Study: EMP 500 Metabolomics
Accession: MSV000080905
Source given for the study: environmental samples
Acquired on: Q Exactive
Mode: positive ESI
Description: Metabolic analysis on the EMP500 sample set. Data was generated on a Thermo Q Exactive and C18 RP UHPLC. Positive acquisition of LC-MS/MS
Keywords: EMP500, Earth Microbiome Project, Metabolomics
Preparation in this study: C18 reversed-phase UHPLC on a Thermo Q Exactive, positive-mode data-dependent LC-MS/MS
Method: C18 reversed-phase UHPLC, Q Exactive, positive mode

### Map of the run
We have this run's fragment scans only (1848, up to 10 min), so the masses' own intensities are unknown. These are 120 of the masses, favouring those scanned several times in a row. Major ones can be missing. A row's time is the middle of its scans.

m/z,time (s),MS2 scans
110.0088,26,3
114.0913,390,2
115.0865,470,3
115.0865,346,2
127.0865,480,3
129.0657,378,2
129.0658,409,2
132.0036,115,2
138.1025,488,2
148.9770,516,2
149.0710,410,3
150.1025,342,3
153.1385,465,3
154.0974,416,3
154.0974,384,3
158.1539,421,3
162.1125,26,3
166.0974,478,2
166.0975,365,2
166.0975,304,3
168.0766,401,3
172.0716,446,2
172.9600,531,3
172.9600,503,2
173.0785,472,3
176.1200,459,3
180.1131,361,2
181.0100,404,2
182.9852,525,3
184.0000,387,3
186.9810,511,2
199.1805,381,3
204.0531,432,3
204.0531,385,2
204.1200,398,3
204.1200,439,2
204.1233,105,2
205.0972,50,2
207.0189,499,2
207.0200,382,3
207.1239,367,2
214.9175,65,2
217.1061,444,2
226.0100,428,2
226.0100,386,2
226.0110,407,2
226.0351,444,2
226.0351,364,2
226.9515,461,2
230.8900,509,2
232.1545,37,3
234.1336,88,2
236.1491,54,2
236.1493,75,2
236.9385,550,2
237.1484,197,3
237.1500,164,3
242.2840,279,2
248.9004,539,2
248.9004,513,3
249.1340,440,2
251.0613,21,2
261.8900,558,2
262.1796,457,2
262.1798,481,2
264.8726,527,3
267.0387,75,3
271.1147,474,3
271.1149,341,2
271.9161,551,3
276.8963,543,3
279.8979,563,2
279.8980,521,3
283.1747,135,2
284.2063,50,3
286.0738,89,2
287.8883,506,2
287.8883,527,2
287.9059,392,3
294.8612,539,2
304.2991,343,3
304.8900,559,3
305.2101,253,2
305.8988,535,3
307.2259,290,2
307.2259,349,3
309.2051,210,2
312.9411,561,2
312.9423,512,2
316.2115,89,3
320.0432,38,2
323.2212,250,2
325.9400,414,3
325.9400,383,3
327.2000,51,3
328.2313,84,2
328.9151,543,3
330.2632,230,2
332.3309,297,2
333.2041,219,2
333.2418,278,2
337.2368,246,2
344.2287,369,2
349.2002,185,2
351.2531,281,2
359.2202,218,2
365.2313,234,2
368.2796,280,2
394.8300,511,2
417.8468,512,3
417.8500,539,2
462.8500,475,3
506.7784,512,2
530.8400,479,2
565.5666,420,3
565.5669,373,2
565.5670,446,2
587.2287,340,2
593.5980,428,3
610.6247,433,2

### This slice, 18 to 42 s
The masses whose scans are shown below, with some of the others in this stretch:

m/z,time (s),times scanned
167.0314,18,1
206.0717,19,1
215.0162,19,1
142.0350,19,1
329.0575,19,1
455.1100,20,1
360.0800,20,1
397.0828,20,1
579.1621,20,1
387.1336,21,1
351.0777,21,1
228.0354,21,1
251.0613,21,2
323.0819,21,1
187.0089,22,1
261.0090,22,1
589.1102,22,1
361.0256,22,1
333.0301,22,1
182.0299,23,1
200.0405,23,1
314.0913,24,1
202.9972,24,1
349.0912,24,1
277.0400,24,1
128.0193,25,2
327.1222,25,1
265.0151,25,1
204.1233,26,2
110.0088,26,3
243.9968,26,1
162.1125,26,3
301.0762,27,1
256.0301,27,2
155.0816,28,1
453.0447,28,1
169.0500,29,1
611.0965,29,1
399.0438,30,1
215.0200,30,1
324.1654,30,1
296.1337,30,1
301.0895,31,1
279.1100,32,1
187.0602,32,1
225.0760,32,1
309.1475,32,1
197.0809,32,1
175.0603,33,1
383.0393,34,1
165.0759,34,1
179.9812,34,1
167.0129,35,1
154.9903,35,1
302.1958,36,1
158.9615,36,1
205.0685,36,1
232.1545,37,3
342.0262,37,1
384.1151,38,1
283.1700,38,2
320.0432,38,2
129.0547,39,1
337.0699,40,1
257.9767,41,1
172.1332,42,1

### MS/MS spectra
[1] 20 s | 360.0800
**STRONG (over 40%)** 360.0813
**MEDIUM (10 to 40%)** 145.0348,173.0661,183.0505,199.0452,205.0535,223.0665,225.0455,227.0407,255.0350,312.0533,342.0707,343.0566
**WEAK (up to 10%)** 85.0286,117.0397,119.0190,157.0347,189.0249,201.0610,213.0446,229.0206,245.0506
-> Best ion formula, uncertain: C14H13F3N3O5+.
Ranked candidates for C14H12F3N3O5 [M+H]+:
  Cc1cc(NC2=CC(=O)N(CCO)C2=O)c([N+](=O)[O-])cc1C(F)(F)F: 0.21
  other: 0.79
Assigned peaks:
  85.0286 C4H5O2+
  223.0665 C11H9F2N2O+
  227.0407 C13H5F2N2+
  312.0533 C13H10F2N2O5+•
  342.0707 C14H11F3N3O4+
  360.0813 C14H13F3N3O5+ precursor

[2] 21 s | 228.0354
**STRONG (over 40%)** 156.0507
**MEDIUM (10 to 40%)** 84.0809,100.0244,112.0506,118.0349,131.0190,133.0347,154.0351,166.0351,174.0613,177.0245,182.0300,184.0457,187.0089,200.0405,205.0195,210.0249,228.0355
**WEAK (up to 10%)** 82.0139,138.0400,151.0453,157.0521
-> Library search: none. No formula scored well. Neutral losses: H2O to 210.0249, CO to 200.0405, CH2O2 to 182.0300, C2H2O3 to 154.0351.

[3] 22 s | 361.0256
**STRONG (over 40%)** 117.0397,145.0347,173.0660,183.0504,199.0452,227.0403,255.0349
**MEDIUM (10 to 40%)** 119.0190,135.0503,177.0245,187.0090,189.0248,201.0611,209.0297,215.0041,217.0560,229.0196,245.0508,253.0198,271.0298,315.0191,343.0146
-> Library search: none. Tentative formulas, best first: C10H9N4O11+ 0.16. Neutral losses: H2O to 343.0146, CH2O2 to 315.0191.

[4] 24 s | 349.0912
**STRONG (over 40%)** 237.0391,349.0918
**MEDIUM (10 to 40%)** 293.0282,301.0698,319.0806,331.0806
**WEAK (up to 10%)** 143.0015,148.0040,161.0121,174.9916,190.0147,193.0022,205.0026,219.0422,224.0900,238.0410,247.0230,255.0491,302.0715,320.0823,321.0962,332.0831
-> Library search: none. Tentative formulas, best first: C9H23N2O8P2+ 0.26; C11H18N4O7P+ 0.16. Neutral losses: H2O to 331.0806, CO to 321.0962, CH2O to 319.0806, C4H8 to 293.0282.

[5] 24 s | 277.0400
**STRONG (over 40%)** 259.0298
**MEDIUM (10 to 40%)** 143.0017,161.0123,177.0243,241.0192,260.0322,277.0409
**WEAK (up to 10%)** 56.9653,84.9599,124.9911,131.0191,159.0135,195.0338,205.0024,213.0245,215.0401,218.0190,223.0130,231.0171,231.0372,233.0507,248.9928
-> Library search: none. No formula scored well. Neutral losses: H2O to 259.0298, 2 H2O to 241.0192.

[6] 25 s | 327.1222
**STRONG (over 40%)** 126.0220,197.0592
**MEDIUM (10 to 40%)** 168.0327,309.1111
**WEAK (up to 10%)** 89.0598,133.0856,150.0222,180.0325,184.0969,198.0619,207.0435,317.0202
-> Likely CC(C)(CO)C(O)C(=O)NCCC(=O)NCCS(=O)(=O)O (C11H22N2O7S, [M+H]+).
Ranked candidates for C11H22N2O7S [M+H]+:
  CC(C)(CO)C(O)C(=O)NCCC(=O)NCCS(=O)(=O)O: 0.78
  other: 0.22
Assigned peaks:
  89.0598 C4H9O2+
  126.0220 C2H8NO3S+
  133.0856 C6H13O3+
  168.0327 C4H10NO4S+
  180.0325 C5H10NO4S+
  197.0592 C5H13N2O4S+
  309.1111 C11H21N2O6S+

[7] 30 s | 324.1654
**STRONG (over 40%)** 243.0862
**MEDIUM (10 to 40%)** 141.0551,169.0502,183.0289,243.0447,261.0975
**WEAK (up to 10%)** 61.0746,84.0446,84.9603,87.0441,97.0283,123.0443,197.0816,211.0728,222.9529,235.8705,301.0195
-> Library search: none. No formula scored well. Small ions: 141.0551 C7H9O3+, 87.0441 C4H7O2+, 84.0446 C4H6NO+.

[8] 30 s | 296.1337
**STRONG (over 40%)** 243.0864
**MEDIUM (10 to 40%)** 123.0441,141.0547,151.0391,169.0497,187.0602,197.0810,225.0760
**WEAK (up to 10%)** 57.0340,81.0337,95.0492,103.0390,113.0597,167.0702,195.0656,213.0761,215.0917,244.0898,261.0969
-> A weak lead: MG 8:2;O4, C11H18O8, [M+NH4]+.
Assigned peaks:
  81.0337 C5H5O+
  95.0492 C6H7O+
  103.0390 C4H7O3+
  123.0441 C7H7O2+
  141.0547 C7H9O3+
  151.0391 C8H7O3+
  169.0497 C8H9O4+
  187.0602 C8H11O5+
  197.0810 C10H13O4+
  215.0917 C10H15O5+
  225.0760 C11H13O5+
  243.0864 C11H15O6+
  261.0969 C11H17O7+

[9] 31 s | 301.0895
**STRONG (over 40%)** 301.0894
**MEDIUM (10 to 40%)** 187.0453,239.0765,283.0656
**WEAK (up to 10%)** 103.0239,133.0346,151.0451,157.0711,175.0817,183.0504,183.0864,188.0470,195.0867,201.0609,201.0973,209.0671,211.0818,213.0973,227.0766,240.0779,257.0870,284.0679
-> Elutes with scan 8, and together they fit one molecule, C11H18O8, as [M+NH4]+ there and [M+Na]+ here. So this ion is probably C11H18NaO8+.
Assigned peaks:
  183.0504 C5H11O7+
  183.0864 C6H15O6+
  187.0453 C4H11O8+
  195.0867 C7H15O6+
  201.0609 C5H13O8+
  211.0818 C7H15O7+
  213.0973 C7H17O7+
  227.0766 C7H15O8+
  239.0765 C8H15O8+
  301.0894 C11H18NaO8+ precursor

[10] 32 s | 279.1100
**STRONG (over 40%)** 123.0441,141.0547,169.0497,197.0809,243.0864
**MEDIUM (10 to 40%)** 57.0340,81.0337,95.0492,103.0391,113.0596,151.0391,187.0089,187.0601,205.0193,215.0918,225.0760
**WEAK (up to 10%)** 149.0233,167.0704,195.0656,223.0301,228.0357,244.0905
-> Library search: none. No formula scored well. Small ions: 103.0391 C4H7O3+, 57.0340 C3H5O+.

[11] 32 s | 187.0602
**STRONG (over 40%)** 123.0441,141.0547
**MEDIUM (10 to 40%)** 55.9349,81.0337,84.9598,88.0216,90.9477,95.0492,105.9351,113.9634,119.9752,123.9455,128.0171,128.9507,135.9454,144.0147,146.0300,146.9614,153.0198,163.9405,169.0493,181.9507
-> C8H11O5+; most likely C8H10O5 as [M+H]+. No structure assigned. Much of the strong signal is not assigned to this ion.

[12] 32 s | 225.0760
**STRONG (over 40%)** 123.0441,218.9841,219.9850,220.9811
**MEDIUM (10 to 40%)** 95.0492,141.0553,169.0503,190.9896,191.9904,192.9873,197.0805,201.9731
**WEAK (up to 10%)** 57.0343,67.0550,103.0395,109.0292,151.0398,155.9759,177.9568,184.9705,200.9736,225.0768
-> Ion formula C11H13O5+; adduct and structure open. Much of the strong signal is not assigned to this ion.

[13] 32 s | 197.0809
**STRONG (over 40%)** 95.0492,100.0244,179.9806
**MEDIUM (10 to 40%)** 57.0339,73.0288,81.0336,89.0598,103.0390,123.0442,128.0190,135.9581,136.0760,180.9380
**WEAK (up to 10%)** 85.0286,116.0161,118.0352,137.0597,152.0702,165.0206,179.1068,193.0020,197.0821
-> C10H13O4+; most likely C10H12O4 as [M+H]+. No structure assigned.
Assigned peaks:
  57.0339 C3H5O+
  73.0288 C3H5O2+
  81.0336 C5H5O+
  85.0286 C4H5O2+
  89.0598 C4H9O2+
  95.0492 C6H7O+
  103.0390 C4H7O3+
  123.0442 C7H7O2+
  137.0597 C8H9O2+
  197.0821 C10H13O4+ precursor

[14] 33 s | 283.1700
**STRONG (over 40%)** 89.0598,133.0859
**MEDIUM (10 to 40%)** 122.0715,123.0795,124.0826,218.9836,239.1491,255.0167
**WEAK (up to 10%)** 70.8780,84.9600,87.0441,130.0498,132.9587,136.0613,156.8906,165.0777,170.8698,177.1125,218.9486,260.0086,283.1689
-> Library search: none. No formula scored well. Small ions: 89.0598 C4H9O2+, 87.0441 C4H7O2+.

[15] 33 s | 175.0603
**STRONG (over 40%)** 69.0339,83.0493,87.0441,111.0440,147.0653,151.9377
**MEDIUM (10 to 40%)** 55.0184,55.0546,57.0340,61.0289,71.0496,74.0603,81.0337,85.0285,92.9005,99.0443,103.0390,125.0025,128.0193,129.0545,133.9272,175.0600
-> C7H11O5+; most likely C7H10O5 as [M+H]+. No structure assigned.
Ranked candidates:
  O=COC1COC2C(O)COC12 as [M+H]+: 0.41
  [2-(3,4-dihydroxyoxolan-2-yl)-2-hydroxyethyl] formate, O=COCC(O)C1OCC(O)C1O as [M+H-H2O]+: 0.06
  3,5,10,11-tetraoxatricyclo[6.2.1.02,6]undecan-7-ol, OC1C2COC(O2)C2OCOC12 as [M+H]+: 0.06
  other: 0.47
Assigned peaks:
  55.0184 C3H3O+
  55.0546 C4H7+
  57.0340 C3H5O+
  61.0289 C2H5O2+
  69.0339 C4H5O+
  71.0496 C4H7O+
  81.0337 C5H5O+
  83.0493 C5H7O+
  85.0285 C4H5O2+
  87.0441 C4H7O2+
  99.0443 C5H7O2+
  103.0390 C4H7O3+
  111.0440 C6H7O2+
  129.0545 C6H9O3+
  147.0653 C6H11O4+
  175.0600 C7H11O5+ precursor

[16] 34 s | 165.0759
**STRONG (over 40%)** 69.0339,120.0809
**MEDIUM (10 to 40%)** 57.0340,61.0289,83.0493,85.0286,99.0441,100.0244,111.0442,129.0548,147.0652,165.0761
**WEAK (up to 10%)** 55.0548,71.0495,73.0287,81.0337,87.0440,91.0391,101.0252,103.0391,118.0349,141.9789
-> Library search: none. No formula scored well. Neutral losses: H2O to 147.0652, 2 H2O to 129.0548, 3 H2O to 111.0442. Small ions: 103.0391 C4H7O3+, 91.0391 C3H7O3+, 87.0440 C4H7O2+, 73.0287 C3H5O2+, 71.0495 C4H7O+, 61.0289 C2H5O2+, 57.0340 C3H5O+, 55.0548 C4H7+.

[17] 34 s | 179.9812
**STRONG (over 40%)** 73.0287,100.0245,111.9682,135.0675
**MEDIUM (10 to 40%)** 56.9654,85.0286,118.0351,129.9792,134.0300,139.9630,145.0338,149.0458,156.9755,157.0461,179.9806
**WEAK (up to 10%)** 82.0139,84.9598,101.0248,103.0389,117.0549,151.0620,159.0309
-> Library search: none. No formula scored well. Neutral losses: SO3 to 100.0245.

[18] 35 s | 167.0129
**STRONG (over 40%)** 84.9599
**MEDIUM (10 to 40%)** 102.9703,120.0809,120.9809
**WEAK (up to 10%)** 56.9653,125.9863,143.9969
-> Likely inorganic or metal-containing ion.

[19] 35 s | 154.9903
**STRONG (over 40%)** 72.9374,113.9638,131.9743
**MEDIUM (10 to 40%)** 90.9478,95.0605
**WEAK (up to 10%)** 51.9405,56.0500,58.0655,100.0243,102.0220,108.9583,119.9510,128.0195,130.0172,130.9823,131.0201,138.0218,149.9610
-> Likely inorganic or metal-containing ion.

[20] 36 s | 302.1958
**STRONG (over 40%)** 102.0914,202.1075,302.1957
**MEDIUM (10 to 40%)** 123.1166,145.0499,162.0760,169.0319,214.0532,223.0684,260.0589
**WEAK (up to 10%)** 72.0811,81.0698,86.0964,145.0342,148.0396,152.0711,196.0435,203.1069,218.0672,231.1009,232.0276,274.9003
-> Tentatively CC1(C)CC(O)CC(C)(C)N1CCOC(=O)CCC(=O)O (C15H27NO5, [M+H]+).
Ranked candidates for C15H27NO5 [M+H]+:
  CC1(C)CC(O)CC(C)(C)N1CCOC(=O)CCC(=O)O: 0.55
  CC1(C)CC(OC(=O)CCC(=O)O)CC(C)(C)N1CCO: 0.05
  other: 0.40
Assigned peaks:
  72.0811 C4H10N+
  81.0698 C6H9+
  86.0964 C5H12N+
  102.0914 C5H12NO+
  123.1166 C9H15+
  145.0499 C6H9O4+
  148.0396 C8H6NO2+
  152.0711 C8H10NO2+
  162.0760 C6H12NO4+
  202.1075 C9H16NO4+
  203.1069 C13H15O2+
  302.1957 C15H28NO5+ precursor

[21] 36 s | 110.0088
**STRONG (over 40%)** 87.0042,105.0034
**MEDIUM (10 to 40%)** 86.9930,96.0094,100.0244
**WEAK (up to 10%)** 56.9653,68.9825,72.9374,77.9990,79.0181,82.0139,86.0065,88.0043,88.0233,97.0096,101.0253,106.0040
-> Likely magnesium adduct ion: MgC3H4NO2+.

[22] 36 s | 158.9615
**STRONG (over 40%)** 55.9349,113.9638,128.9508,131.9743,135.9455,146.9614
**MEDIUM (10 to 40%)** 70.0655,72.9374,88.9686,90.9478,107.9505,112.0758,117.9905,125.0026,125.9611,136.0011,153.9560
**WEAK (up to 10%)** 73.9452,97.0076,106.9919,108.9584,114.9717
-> Likely salt cluster ion.

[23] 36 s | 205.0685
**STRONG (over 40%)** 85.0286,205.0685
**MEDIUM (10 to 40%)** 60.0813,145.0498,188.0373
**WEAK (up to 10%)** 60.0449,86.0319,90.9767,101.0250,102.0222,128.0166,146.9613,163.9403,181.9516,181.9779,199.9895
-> [M+Na]+ of C6H14O6; probably Mannitol, OCC(O)C(O)C(O)C(O)CO or a near isomer.
Assigned peaks:
  85.0286 C4H5O2+
  145.0498 C6H9O4+
  205.0685 C6H14NaO6+ precursor

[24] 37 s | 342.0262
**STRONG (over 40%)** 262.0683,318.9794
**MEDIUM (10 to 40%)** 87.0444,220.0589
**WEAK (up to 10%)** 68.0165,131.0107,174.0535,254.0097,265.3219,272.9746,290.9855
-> C11H13NNaO8S+; most likely C11H13NO8S as [M+Na]+. No structure assigned. Class: Carboxylic acids and derivatives. Another ion of the same compound would help confirm this.
Assigned peaks:
  87.0444 C4H7O2+
  131.0107 C6H4NaO2+
  174.0535 C8H9NNaO2+
  220.0589 C9H11NNaO4+
  254.0097 C8H9NNaO5S+
  262.0683 C11H13NNaO5+

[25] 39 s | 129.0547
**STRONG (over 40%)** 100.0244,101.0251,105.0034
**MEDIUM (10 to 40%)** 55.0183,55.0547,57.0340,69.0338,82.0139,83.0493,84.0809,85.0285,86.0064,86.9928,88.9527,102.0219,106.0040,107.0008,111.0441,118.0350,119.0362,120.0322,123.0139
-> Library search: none. No formula scored well. Neutral losses: H2O to 111.0441, CH2O2 to 83.0493, C2H4O2 to 69.0338, C2H2O3 to 55.0547. Small ions: 85.0285 C4H5O2+, 57.0340 C3H5O+, 55.0547 C4H7+, 55.0183 C3H3O+.

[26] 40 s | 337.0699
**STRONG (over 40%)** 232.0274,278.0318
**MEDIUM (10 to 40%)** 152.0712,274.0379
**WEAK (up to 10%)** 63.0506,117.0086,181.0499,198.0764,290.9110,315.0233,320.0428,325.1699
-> Elutes with scan 24, and the two masses fit one molecule, C11H13NO8S, as [M+Na]+ there and [M+NH4]+ here. So this ion is probably C11H17N2O8S+.
Ranked candidates for C11H13NO8S [M+NH4]+:
  CC(=O)NC(Cc1ccc(O)c(OS(=O)(=O)O)c1)C(=O)O (in silico): 0.12
  CC(=O)NC(Cc1ccc(OS(=O)(=O)O)c(O)c1)C(=O)O (in silico): 0.05
  other: 0.83
Assigned peaks:
  152.0712 C8H10NO2+
  181.0499 C9H9O4+
  198.0764 C9H12NO4+
  232.0274 C8H10NO5S+
  274.0379 C10H12NO6S+
  278.0318 C9H12NO7S+
  320.0428 C11H14NO8S+

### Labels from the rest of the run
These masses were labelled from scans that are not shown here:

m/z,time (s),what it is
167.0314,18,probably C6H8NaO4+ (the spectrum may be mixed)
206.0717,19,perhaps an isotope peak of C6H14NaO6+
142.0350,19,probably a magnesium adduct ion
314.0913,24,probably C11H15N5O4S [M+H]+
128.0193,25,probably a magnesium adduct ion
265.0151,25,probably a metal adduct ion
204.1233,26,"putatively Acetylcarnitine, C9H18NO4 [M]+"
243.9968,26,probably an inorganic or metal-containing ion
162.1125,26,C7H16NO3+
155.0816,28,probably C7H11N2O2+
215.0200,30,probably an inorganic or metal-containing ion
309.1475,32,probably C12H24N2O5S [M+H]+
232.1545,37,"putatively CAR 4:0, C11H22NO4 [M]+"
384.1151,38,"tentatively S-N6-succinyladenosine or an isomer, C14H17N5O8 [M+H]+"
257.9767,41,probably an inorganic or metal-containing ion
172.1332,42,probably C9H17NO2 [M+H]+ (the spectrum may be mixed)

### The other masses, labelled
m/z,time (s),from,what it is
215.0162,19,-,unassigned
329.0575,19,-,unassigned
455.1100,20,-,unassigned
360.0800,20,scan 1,tentatively C14H13F3N3O5+
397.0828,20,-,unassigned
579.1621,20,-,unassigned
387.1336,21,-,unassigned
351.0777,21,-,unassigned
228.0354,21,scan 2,unassigned
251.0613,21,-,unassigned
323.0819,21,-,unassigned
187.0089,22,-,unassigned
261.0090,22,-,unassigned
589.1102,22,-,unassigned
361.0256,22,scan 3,unassigned
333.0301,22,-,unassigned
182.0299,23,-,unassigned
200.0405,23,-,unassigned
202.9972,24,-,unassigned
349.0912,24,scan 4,unassigned
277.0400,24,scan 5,unassigned
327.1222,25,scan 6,"likely CC(C)(CO)C(O)C(=O)NCCC(=O)NCCS(=O)(=O)O, C11H22N2O7S [M+H]+"
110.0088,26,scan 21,probably a magnesium adduct ion
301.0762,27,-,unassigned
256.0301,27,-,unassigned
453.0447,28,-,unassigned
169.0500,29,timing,probably [M+H-H2O]+ of the molecule that gives 187.0602 (C8H10O5)
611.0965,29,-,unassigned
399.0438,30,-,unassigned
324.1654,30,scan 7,unassigned
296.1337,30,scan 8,"tentatively MG 8:2;O4, C11H18O8 [M+NH4]+"
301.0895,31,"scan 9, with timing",probably [M+Na]+ of the molecule that gives 296.1337 (tentatively MG 8:2;O4)
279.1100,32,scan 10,unassigned
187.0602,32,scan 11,probably C8H10O5 [M+H]+ (the spectrum may be mixed)
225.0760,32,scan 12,probably C11H13O5+ (the spectrum may be mixed)
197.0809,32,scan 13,probably C10H12O4 [M+H]+
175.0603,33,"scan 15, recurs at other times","probably C7H10O5 [M+H]+ (perhaps background, or a peak's tail)"
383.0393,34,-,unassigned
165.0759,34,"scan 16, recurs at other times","unassigned (perhaps background, or a peak's tail)"
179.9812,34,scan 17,unassigned
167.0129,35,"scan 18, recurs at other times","probably an inorganic or metal-containing ion (perhaps background, or a peak's tail)"
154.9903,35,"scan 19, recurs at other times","probably an inorganic or metal-containing ion (perhaps background, or a peak's tail)"
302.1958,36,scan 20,"tentatively CC1(C)CC(O)CC(C)(C)N1CCOC(=O)CCC(=O)O, C15H27NO5 [M+H]+, usually a lab contaminant"
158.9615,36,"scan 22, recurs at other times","probably a salt cluster ion (perhaps background, or a peak's tail)"
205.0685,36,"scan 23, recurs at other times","likely Mannitol or an isomer, C6H14O6 [M+Na]+ (perhaps background, or a peak's tail)"
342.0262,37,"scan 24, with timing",probably [M+Na]+ of the molecule that gives 337.0699 (C11H13NO8S)
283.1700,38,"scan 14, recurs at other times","unassigned (perhaps background, or a peak's tail)"
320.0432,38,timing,probably [M+H]+ of the molecule that gives 337.0699 (C11H13NO8S)
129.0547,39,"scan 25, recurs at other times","unassigned (perhaps background, or a peak's tail)"
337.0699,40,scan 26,probably C11H13NO8S [M+NH4]+

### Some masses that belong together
- At 30 s, 2 masses probably come from one molecule, tentatively MG 8:2;O4 (C11H18O8): 296.1337 [M+NH4]+ and 301.0895 [M+Na]+.
- At 32 s, 2 masses probably come from one molecule, C8H10O5: 187.0602 [M+H]+ and 169.0500 [M+H-H2O]+.
- At 40 s, 3 masses probably come from one molecule, C11H13NO8S: 337.0699 [M+NH4]+, 320.0432 [M+H]+ and 342.0262 [M+Na]+.